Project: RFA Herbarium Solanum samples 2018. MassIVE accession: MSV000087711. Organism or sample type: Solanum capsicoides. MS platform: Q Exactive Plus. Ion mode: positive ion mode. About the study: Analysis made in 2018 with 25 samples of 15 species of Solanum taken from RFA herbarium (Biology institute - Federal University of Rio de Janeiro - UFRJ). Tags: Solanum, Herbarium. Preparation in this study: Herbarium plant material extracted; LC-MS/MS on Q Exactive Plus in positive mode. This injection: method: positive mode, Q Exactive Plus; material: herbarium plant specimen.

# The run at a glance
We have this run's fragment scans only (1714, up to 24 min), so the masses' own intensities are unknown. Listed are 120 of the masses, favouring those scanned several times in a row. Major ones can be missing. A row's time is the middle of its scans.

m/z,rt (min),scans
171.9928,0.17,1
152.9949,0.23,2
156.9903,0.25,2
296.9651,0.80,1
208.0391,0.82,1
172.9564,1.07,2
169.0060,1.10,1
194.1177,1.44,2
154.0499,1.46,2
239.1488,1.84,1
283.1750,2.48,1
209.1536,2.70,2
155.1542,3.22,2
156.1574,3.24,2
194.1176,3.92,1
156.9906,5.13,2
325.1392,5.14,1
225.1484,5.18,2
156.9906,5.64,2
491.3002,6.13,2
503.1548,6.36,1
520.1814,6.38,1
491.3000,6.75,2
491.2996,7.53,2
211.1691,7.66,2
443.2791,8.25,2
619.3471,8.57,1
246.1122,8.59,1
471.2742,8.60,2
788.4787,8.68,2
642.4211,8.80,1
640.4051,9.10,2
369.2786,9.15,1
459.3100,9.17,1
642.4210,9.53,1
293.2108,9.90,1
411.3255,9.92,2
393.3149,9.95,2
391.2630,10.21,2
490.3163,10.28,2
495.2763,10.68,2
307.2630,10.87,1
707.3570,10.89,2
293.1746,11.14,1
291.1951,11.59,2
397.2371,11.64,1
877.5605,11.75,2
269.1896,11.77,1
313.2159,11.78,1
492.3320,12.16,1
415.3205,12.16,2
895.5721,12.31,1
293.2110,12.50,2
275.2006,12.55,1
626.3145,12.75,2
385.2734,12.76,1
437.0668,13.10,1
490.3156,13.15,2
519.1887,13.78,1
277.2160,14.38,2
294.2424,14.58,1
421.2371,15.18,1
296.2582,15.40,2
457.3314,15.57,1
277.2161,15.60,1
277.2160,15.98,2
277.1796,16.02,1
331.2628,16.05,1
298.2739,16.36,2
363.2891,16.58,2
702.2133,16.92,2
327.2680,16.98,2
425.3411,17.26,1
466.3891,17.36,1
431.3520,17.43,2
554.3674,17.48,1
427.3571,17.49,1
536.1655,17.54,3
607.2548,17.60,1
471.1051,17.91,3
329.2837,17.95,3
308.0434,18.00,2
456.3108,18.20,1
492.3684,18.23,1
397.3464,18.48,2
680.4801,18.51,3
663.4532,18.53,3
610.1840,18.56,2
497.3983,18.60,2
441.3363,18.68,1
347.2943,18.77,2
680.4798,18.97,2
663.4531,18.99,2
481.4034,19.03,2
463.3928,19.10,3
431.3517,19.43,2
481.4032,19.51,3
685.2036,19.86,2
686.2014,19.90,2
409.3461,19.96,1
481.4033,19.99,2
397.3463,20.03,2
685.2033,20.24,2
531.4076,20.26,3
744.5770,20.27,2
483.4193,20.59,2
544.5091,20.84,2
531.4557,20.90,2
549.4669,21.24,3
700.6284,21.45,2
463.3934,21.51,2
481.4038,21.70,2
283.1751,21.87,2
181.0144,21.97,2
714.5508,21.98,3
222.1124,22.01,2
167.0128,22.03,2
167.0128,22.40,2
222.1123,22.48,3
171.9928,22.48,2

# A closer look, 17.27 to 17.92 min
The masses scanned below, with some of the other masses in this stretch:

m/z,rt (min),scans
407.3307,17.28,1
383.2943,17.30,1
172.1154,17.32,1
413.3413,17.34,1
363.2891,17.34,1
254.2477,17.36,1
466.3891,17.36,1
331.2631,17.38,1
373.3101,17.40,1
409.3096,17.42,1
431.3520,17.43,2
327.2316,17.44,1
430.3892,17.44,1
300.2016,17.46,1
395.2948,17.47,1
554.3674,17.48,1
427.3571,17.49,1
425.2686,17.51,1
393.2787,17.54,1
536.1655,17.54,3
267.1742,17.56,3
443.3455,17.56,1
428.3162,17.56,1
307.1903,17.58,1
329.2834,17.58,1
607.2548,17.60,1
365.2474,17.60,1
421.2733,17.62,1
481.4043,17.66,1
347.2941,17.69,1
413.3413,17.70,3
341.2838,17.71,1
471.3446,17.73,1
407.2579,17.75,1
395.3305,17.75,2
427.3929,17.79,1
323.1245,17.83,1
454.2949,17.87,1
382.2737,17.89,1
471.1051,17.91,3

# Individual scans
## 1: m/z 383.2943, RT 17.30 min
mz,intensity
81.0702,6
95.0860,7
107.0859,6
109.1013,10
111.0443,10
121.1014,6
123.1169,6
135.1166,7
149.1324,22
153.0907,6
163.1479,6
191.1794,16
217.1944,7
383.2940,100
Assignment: Ion formula C26H39O2+; adduct and structure open. Class: Prenol lipids.
Fragment ions: 81.0702 = C6H9+; 95.0860 = C7H11+; 107.0859 = C8H11+; 109.1013 = C8H13+; 111.0443 = C6H7O2+; 123.1169 = C9H15+; 135.1166 = C10H15+; 149.1324 = C11H17+; 153.0907 = C9H13O2+; 163.1479 = C12H19+; 191.1794 = C14H23+; 217.1944 = C16H25+; 383.2940 = precursor

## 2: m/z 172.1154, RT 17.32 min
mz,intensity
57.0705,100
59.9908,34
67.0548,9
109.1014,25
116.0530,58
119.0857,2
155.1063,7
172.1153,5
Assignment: C9H18NS+; most likely C9H17NS as [M+H]+. No structure assigned.
Ranked candidates for C9H17NS [M+H]+: 1-isothiocyanato-2,4,4-trimethylpentane, CC(CN=C=S)CC(C)(C)C (0.12); 1-isothiocyanatooctane, CCCCCCCCN=C=S (0.11); CC(C)CCCCCN=C=S (in silico) (0.09); 1-isothiocyanato-2-methylheptane, CCCCCC(C)CN=C=S (0.03); none of these (0.65)
Fragment ions: 57.0705 = C4H9+; 59.9908 = CH2NS+; 67.0548 = C5H7+; 109.1014 = C8H13+; 116.0530 = C5H10NS+; 172.1153 = precursor

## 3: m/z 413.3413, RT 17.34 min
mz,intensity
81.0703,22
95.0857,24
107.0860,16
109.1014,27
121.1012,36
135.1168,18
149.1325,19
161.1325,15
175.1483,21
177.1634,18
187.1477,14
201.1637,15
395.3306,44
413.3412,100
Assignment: Ion formula probably C28H45O2+.
Fragment ions: 81.0703 = C6H9+; 95.0857 = C7H11+; 107.0860 = C8H11+; 109.1014 = C8H13+; 135.1168 = C10H15+; 149.1325 = C11H17+; 161.1325 = C12H17+; 175.1483 = C13H19+; 177.1634 = C13H21+; 187.1477 = C14H19+; 201.1637 = C15H21+; 395.3306 = C28H43O+; 413.3412 = precursor

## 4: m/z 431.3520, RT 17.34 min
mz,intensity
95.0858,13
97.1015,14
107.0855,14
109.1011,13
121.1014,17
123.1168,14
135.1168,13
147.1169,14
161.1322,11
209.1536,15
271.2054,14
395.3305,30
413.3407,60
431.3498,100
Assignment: Ion formula C28H47O3+; adduct and structure open. Class: Steroids and steroid derivatives.
Fragment ions: 95.0858 = C7H11+; 97.1015 = C7H13+; 107.0855 = C8H11+; 109.1011 = C8H13+; 123.1168 = C9H15+; 135.1168 = C10H15+; 147.1169 = C11H15+; 161.1322 = C12H17+; 209.1536 = C13H21O2+; 271.2054 = C19H27O+; 395.3305 = C28H43O+; 413.3407 = C28H45O2+; 431.3498 = precursor

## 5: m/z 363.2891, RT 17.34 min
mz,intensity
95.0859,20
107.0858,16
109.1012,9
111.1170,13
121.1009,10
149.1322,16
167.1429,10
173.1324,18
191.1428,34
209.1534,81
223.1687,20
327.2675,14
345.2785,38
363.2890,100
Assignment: Ion formula probably C23H39O3+.
Fragment ions: 95.0859 = C7H11+; 107.0858 = C8H11+; 109.1012 = C8H13+; 111.1170 = C8H15+; 149.1322 = C11H17+; 167.1429 = C11H19O+; 173.1324 = C13H17+; 191.1428 = C13H19O+; 209.1534 = C13H21O2+; 223.1687 = C14H23O2+; 327.2675 = C23H35O+; 345.2785 = C23H37O2+; 363.2890 = precursor

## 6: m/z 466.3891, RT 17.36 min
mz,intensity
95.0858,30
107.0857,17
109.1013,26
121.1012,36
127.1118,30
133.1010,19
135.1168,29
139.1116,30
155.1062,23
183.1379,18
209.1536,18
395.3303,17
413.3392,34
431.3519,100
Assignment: C28H52NO4+; most likely C28H48O4 as [M+NH4]+. No structure assigned.
Fragment ions: 95.0858 = C7H11+; 107.0857 = C8H11+; 109.1013 = C8H13+; 127.1118 = C8H15O+; 133.1010 = C10H13+; 135.1168 = C10H15+; 139.1116 = C9H15O+; 155.1062 = C9H15O2+; 183.1379 = C11H19O2+; 209.1536 = C13H21O2+; 395.3303 = C28H43O+; 431.3519 = C28H47O3+

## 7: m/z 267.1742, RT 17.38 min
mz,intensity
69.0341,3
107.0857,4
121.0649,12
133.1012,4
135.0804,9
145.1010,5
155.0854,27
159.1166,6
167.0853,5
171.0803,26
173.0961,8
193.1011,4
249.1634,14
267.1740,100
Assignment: Ion formula C19H23O+; adduct and structure open. Class: Steroids and steroid derivatives.
Fragment ions: 69.0341 = C4H5O+; 107.0857 = C8H11+; 121.0649 = C8H9O+; 133.1012 = C10H13+; 135.0804 = C9H11O+; 145.1010 = C11H13+; 155.0854 = C12H11+; 159.1166 = C12H15+; 167.0853 = C13H11+; 171.0803 = C12H11O+; 173.0961 = C12H13O+; 193.1011 = C15H13+; 249.1634 = C19H21+; 267.1740 = precursor

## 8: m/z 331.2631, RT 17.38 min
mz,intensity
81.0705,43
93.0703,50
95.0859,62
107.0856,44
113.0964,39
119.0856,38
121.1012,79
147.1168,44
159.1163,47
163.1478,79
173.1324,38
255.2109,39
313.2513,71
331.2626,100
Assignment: C22H35O2+; most likely C22H34O2 as [M+H]+. No structure assigned.
Ranked candidates for C22H34O2 [M+H]+: C=C1CCC(O)CC1=CC=C1CCCC2(C)C1CCC2C(C)(C)O (0.05); CC(=O)C1CCC2C3CCC4(C)CC(=O)CCC4(C)C3CCC12C (0.05); CC(=O)C1CCC2C3CCC4CC(=O)CC(C)C4(C)C3CCC12C (0.03); 17beta-Hydroxy-4,4,17-trimethylandrost-5-en-3-one, CC1(C)C(=O)CCC2(C)C1=CCC1C2CCC2(C)C1CCC2(C)O (0.03); none of these (0.84)
Fragment ions: 81.0705 = C6H9+; 93.0703 = C7H9+; 95.0859 = C7H11+; 107.0856 = C8H11+; 113.0964 = C7H13O+; 119.0856 = C9H11+; 147.1168 = C11H15+; 159.1163 = C12H15+; 163.1478 = C12H19+; 173.1324 = C13H17+; 255.2109 = C19H27+; 331.2626 = precursor

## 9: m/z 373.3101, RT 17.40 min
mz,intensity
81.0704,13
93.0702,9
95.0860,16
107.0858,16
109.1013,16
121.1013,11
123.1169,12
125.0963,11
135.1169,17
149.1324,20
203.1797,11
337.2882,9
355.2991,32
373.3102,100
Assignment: Ion formula C25H41O2+; adduct and structure open.
Fragment ions: 81.0704 = C6H9+; 93.0702 = C7H9+; 95.0860 = C7H11+; 107.0858 = C8H11+; 109.1013 = C8H13+; 123.1169 = C9H15+; 125.0963 = C8H13O+; 135.1169 = C10H15+; 149.1324 = C11H17+; 203.1797 = C15H23+; 337.2882 = C25H37+; 355.2991 = C25H39O+; 373.3102 = precursor

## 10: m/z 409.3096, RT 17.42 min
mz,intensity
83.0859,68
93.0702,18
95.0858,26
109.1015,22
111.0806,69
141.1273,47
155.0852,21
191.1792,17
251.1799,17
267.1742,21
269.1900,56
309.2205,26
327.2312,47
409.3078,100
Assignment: Ion formula C28H41O2+; adduct and structure open. Class: Steroids and steroid derivatives.
Fragment ions: 83.0859 = C6H11+; 93.0702 = C7H9+; 95.0858 = C7H11+; 109.1015 = C8H13+; 111.0806 = C7H11O+; 141.1273 = C9H17O+; 155.0852 = C12H11+; 191.1792 = C14H23+; 251.1799 = C19H23+; 267.1742 = C19H23O+; 269.1900 = C19H25O+; 309.2205 = C22H29O+; 327.2312 = C22H31O2+; 409.3078 = precursor

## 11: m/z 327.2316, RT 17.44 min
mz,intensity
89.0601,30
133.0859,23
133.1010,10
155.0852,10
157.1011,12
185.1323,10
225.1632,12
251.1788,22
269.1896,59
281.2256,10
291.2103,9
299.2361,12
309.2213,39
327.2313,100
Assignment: Ion formula C22H31O2+; adduct and structure open.
Fragment ions: 133.1010 = C10H13+; 155.0852 = C12H11+; 157.1011 = C12H13+; 185.1323 = C14H17+; 225.1632 = C17H21+; 251.1788 = C19H23+; 269.1896 = C19H25O+; 281.2256 = C21H29+; 291.2103 = C22H27+; 299.2361 = C21H31O+; 309.2213 = C22H29O+; 327.2313 = precursor

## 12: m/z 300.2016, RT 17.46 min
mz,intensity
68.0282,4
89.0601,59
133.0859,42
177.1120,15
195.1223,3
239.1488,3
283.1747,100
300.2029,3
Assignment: Hexaethylene glycol, OCCOCCOCCOCCOCCOCCO; C12H26O7, [M+NH4]+. No standard was run. Class: Organooxygen compounds.
Ranked candidates for C12H26O7 [M+NH4]+: Hexaethylene glycol, OCCOCCOCCOCCOCCOCCO (0.94); none of these (0.06)
Fragment ions: 89.0601 = C4H9O2+; 133.0859 = C6H13O3+; 283.1747 = C12H27O7+; 300.2029 = precursor

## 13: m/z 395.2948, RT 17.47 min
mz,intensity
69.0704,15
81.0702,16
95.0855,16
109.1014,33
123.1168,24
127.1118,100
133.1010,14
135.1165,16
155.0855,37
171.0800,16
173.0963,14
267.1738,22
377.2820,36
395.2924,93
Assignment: Ion formula probably C27H39O2+.
Ranked candidates: Calcipotriol, C=C1C(=CC=C2CCCC3(C)C2CCC3C(C)C=CC(O)C2CC2)CC(O)CC1O as [M+H-H2O]+ (0.11); C=C1CCC(O)CC1=CC=C1CCCC2(C)C(C(C)CC#CC(C)(C)O)=CCC12 as [M+H]+ (0.04); none of these (0.85)
Fragment ions: 69.0704 = C5H9+; 81.0702 = C6H9+; 95.0855 = C7H11+; 109.1014 = C8H13+; 123.1168 = C9H15+; 127.1118 = C8H15O+; 133.1010 = C10H13+; 135.1165 = C10H15+; 155.0855 = C12H11+; 171.0800 = C12H11O+; 173.0963 = C12H13O+; 267.1738 = C19H23O+; 395.2924 = precursor

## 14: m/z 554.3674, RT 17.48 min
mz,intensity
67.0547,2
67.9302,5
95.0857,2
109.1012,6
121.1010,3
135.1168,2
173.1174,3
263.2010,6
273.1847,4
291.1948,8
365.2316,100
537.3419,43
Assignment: Ion formula probably C30H52NO8+.
Fragment ions: 109.1012 = C8H13+; 263.2010 = C17H27O2+; 291.1948 = C18H27O3+; 365.2316 = C21H33O5+; 537.3419 = C30H49O8+

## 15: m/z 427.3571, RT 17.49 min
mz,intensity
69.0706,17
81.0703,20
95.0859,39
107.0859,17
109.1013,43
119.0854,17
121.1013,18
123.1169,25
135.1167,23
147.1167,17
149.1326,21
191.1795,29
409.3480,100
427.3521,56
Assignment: By mass alone: 149.1326 C11H17+, 147.1167 C11H15+, 135.1167 C10H15+, 123.1169 C9H15+, 119.0854 C9H11+, 109.1013 C8H13+, 107.0859 C8H11+, 95.0859 C7H11+, 81.0703 C6H9+. Formula: undetermined. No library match.

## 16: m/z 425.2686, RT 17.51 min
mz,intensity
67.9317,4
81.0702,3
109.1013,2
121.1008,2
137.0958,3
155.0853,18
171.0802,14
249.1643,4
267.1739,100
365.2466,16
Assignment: Ion formula C27H37O4+; adduct and structure open. Class: Steroids and steroid derivatives.
Fragment ions: 155.0853 = C12H11+; 171.0802 = C12H11O+; 267.1739 = C19H23O+; 365.2466 = C25H33O2+

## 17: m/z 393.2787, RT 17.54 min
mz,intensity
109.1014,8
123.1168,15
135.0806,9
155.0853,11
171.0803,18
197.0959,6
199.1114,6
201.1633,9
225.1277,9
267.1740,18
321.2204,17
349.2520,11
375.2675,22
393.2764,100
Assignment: Ion formula C27H37O2+; adduct and structure open.
Fragment ions: 109.1014 = C8H13+; 123.1168 = C9H15+; 135.0806 = C9H11O+; 155.0853 = C12H11+; 171.0803 = C12H11O+; 197.0959 = C14H13O+; 199.1114 = C14H15O+; 201.1633 = C15H21+; 225.1277 = C16H17O+; 267.1740 = C19H23O+; 321.2204 = C23H29O+; 349.2520 = C25H33O+; 375.2675 = C27H35O+; 393.2764 = precursor

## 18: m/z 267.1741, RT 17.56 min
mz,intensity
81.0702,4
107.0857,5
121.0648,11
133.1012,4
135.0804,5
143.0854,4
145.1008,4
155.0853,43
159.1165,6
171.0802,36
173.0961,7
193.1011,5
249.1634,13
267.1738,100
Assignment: Ion formula C19H23O+; adduct and structure open. Class: Steroids and steroid derivatives.
Fragment ions: 81.0702 = C6H9+; 107.0857 = C8H11+; 121.0648 = C8H9O+; 133.1012 = C10H13+; 135.0804 = C9H11O+; 143.0854 = C11H11+; 145.1008 = C11H13+; 155.0853 = C12H11+; 159.1165 = C12H15+; 171.0802 = C12H11O+; 173.0961 = C12H13O+; 193.1011 = C15H13+; 249.1634 = C19H21+; 267.1738 = precursor

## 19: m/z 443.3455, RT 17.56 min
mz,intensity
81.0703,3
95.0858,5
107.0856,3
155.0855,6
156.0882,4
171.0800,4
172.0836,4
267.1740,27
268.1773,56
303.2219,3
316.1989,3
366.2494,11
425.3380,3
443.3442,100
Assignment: By mass alone: 171.0800 C12H11O+, 155.0855 C12H11+, 95.0858 C7H11+, 81.0703 C6H9+. Formula: undetermined. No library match.

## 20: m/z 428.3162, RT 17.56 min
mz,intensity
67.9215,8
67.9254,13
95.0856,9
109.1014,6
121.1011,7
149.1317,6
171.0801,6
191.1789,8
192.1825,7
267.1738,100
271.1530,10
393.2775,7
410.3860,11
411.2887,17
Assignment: Ion formula probably C27H42NO3+.
Fragment ions: 95.0856 = C7H11+; 109.1014 = C8H13+; 149.1317 = C11H17+; 171.0801 = C12H11O+; 191.1789 = C14H23+; 267.1738 = C19H23O+; 411.2887 = C27H39O3+

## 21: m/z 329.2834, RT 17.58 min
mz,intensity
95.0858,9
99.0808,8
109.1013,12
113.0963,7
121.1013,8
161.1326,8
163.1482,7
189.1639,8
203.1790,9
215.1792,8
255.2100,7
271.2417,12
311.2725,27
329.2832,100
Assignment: Ion formula C23H37O+; adduct and structure open.
Fragment ions: 95.0858 = C7H11+; 99.0808 = C6H11O+; 109.1013 = C8H13+; 113.0963 = C7H13O+; 161.1326 = C12H17+; 163.1482 = C12H19+; 189.1639 = C14H21+; 203.1790 = C15H23+; 215.1792 = C16H23+; 255.2100 = C19H27+; 271.2417 = C20H31+; 311.2725 = C23H35+; 329.2832 = precursor

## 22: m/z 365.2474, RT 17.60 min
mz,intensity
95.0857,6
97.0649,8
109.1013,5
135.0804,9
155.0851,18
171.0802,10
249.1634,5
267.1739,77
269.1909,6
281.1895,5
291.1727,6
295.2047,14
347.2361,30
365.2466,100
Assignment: Ion formula C25H33O2+; adduct and structure open.
Fragment ions: 95.0857 = C7H11+; 97.0649 = C6H9O+; 109.1013 = C8H13+; 135.0804 = C9H11O+; 155.0851 = C12H11+; 171.0802 = C12H11O+; 249.1634 = C19H21+; 267.1739 = C19H23O+; 269.1909 = C19H25O+; 281.1895 = C20H25O+; 295.2047 = C21H27O+; 347.2361 = C25H31O+; 365.2466 = precursor

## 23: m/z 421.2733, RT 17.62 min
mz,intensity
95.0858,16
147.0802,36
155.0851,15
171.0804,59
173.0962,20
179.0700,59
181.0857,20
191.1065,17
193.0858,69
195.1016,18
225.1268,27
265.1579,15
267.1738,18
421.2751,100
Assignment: Ion formula probably C28H37O3+. Class: Steroids and steroid derivatives.
Fragment ions: 95.0858 = C7H11+; 147.0802 = C10H11O+; 155.0851 = C12H11+; 171.0804 = C12H11O+; 173.0962 = C12H13O+; 179.0700 = C10H11O3+; 181.0857 = C10H13O3+; 191.1065 = C12H15O2+; 193.0858 = C11H13O3+; 195.1016 = C11H15O3+; 225.1268 = C16H17O+; 265.1579 = C19H21O+; 267.1738 = C19H23O+; 421.2751 = precursor

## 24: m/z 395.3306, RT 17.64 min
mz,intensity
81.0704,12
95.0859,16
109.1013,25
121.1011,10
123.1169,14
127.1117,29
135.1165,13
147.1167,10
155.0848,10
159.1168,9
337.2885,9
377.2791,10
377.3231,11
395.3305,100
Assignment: Ion formula C28H43O+; adduct and structure open.
Fragment ions: 81.0704 = C6H9+; 95.0859 = C7H11+; 109.1013 = C8H13+; 123.1169 = C9H15+; 127.1117 = C8H15O+; 135.1165 = C10H15+; 147.1167 = C11H15+; 155.0848 = C12H11+; 159.1168 = C12H15+; 337.2885 = C25H37+; 395.3305 = precursor

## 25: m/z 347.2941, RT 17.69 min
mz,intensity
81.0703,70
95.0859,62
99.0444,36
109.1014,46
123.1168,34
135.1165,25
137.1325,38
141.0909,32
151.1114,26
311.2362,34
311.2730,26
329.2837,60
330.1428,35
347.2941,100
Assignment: Ion formula C23H39O2+; adduct and structure open.
Fragment ions: 81.0703 = C6H9+; 95.0859 = C7H11+; 99.0444 = C5H7O2+; 109.1014 = C8H13+; 123.1168 = C9H15+; 135.1165 = C10H15+; 137.1325 = C10H17+; 141.0909 = C8H13O2+; 151.1114 = C10H15O+; 311.2730 = C23H35+; 329.2837 = C23H37O+; 347.2941 = precursor

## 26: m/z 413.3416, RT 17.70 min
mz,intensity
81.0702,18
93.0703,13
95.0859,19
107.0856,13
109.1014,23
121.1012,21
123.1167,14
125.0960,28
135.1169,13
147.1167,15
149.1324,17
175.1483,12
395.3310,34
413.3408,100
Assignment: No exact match. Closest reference: 24(S)-hydroxycholesterol, CC(C)C(O)CCC(C)C1CCC2C3CC=C4CC(O)CCC4(C)C3CCC12C ([M+H-H2O]+ 385.3465), shifted by +27.9949 (+CO). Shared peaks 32, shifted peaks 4. Ion formula C28H45O2+. The formula is firmer than the structure.
Fragment ions: 81.0702 = C6H9+; 93.0703 = C7H9+; 95.0859 = C7H11+; 107.0856 = C8H11+; 109.1014 = C8H13+; 123.1167 = C9H15+; 125.0960 = C8H13O+; 135.1169 = C10H15+; 147.1167 = C11H15+; 149.1324 = C11H17+; 175.1483 = C13H19+; 395.3310 = C28H43O+; 413.3408 = precursor

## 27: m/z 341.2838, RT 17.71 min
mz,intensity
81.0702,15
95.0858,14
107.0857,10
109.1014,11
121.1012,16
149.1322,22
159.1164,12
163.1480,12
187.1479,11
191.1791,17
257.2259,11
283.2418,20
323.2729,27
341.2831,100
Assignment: Ion formula C24H37O+; adduct and structure open.
Fragment ions: 81.0702 = C6H9+; 95.0858 = C7H11+; 107.0857 = C8H11+; 109.1014 = C8H13+; 149.1322 = C11H17+; 159.1164 = C12H15+; 163.1480 = C12H19+; 187.1479 = C14H19+; 191.1791 = C14H23+; 257.2259 = C19H29+; 283.2418 = C21H31+; 323.2729 = C24H35+; 341.2831 = precursor

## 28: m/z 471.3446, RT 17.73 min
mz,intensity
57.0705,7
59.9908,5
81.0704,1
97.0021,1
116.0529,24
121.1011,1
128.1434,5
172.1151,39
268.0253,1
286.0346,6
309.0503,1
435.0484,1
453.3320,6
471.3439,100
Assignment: Ion formula probably C28H48NaO4+. This ion alone may not settle the call.

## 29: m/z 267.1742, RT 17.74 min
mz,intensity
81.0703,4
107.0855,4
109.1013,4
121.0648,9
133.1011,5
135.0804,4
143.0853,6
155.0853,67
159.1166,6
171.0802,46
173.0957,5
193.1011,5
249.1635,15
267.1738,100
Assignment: Ion formula C19H23O+; adduct and structure open. Class: Steroids and steroid derivatives.
Fragment ions: 81.0703 = C6H9+; 107.0855 = C8H11+; 109.1013 = C8H13+; 121.0648 = C8H9O+; 133.1011 = C10H13+; 135.0804 = C9H11O+; 143.0853 = C11H11+; 155.0853 = C12H11+; 159.1166 = C12H15+; 171.0802 = C12H11O+; 173.0957 = C12H13O+; 193.1011 = C15H13+; 249.1635 = C19H21+; 267.1738 = precursor

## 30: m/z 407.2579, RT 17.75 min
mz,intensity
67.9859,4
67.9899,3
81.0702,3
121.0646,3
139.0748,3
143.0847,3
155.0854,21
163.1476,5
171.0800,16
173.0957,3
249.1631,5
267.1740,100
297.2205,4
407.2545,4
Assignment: Ion formula C27H35O3+; adduct and structure open. Class: Steroids and steroid derivatives.
Fragment ions: 155.0854 = C12H11+; 163.1476 = C12H19+; 171.0800 = C12H11O+; 249.1631 = C19H21+; 267.1740 = C19H23O+; 407.2545 = precursor

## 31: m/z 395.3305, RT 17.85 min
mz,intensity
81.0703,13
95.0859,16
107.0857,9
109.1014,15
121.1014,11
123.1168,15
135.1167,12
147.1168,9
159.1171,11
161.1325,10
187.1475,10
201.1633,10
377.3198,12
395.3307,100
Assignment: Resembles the [M+H-H2O]+ spectrum of 24-oxocholesterol (LMST01010133) (CC(C)C(=O)CCC(C)C1CCC2C3CC=C4CC(O)CCC4(C)C3CCC12C, m/z 383.3308); the precursor differs by +C. (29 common, 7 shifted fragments) Ion formula C28H43O+. The formula is firmer than the structure.
Fragment ions: 81.0703 = C6H9+; 95.0859 = C7H11+; 107.0857 = C8H11+; 109.1014 = C8H13+; 123.1168 = C9H15+; 135.1167 = C10H15+; 147.1168 = C11H15+; 159.1171 = C12H15+; 161.1325 = C12H17+; 187.1475 = C14H19+; 201.1633 = C15H21+; 377.3198 = C28H41+; 395.3307 = precursor

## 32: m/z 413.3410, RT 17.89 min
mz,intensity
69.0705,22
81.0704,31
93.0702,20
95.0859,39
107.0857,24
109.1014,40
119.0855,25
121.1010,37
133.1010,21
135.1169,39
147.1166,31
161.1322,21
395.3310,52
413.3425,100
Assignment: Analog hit: 24(S)-hydroxycholesterol | CC(C)C(O)CCC(C)C1CCC2C3CC=C4CC(O)CCC4(C)C3CCC12C | [M+H-H2O]+ | delta +27.9949 | +CO. 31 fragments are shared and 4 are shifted. That gives C28H45O2+. The link is tentative.
Fragment ions: 69.0705 = C5H9+; 81.0704 = C6H9+; 93.0702 = C7H9+; 95.0859 = C7H11+; 107.0857 = C8H11+; 109.1014 = C8H13+; 119.0855 = C9H11+; 133.1010 = C10H13+; 135.1169 = C10H15+; 147.1166 = C11H15+; 161.1322 = C12H17+; 395.3310 = C28H43O+; 413.3425 = precursor

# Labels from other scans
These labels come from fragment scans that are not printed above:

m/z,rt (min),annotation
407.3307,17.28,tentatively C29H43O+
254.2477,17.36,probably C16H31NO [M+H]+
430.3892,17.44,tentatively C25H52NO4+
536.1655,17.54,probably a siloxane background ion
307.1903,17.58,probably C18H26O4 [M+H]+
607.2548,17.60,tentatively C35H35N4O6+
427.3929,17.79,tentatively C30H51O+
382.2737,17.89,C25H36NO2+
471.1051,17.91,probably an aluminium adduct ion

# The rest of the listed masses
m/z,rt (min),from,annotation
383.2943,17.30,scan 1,C26H39O2+
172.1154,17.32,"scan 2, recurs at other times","probably C9H17NS [M+H]+ (perhaps background, or a peak's tail)"
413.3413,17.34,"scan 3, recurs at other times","tentatively C28H45O2+ (perhaps background, or a peak's tail)"
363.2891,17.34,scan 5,tentatively C23H39O3+
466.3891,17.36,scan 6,probably C28H48O4 [M+NH4]+
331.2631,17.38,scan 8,probably C22H34O2 [M+H]+
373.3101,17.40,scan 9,C25H41O2+
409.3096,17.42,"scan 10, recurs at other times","C28H41O2+ (perhaps background, or a peak's tail)"
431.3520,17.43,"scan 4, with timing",probably [M+H-H2O]+ of the molecule that gives 466.3891 (C28H48O4)
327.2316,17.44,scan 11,C22H31O2+
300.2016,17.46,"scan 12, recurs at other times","Hexaethylene glycol, C12H26O7 [M+NH4]+, usually a lab contaminant (perhaps background, or a peak's tail)"
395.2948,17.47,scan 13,tentatively C27H39O2+
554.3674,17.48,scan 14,tentatively C30H52NO8+
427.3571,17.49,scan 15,not assigned
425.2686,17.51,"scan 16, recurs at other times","C27H37O4+ (perhaps background, or a peak's tail)"
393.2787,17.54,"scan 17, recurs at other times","C27H37O2+ (perhaps background, or a peak's tail)"
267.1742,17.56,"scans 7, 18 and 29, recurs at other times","C19H23O+ (perhaps background, or a peak's tail)"
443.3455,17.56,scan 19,not assigned
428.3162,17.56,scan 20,tentatively C27H42NO3+
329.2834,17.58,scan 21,C23H37O+
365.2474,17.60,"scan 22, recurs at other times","C25H33O2+ (perhaps background, or a peak's tail)"
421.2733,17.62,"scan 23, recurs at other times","tentatively C28H37O3+ (perhaps background, or a peak's tail)"
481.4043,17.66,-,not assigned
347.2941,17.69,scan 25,C23H39O2+
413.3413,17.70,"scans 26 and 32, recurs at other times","C28H45O2+ (perhaps background, or a peak's tail)"
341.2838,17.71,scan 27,C24H37O+
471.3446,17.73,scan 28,tentatively C28H48NaO4+
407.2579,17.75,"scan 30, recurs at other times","C27H35O3+ (perhaps background, or a peak's tail)"
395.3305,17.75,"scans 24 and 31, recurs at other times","C28H43O+ (perhaps background, or a peak's tail)"
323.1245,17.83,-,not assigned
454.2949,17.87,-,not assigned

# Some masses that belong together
- At 17.36 min, 2 masses probably come from one molecule, C28H48O4: 466.3891 [M+NH4]+ and 431.3520 [M+H-H2O]+.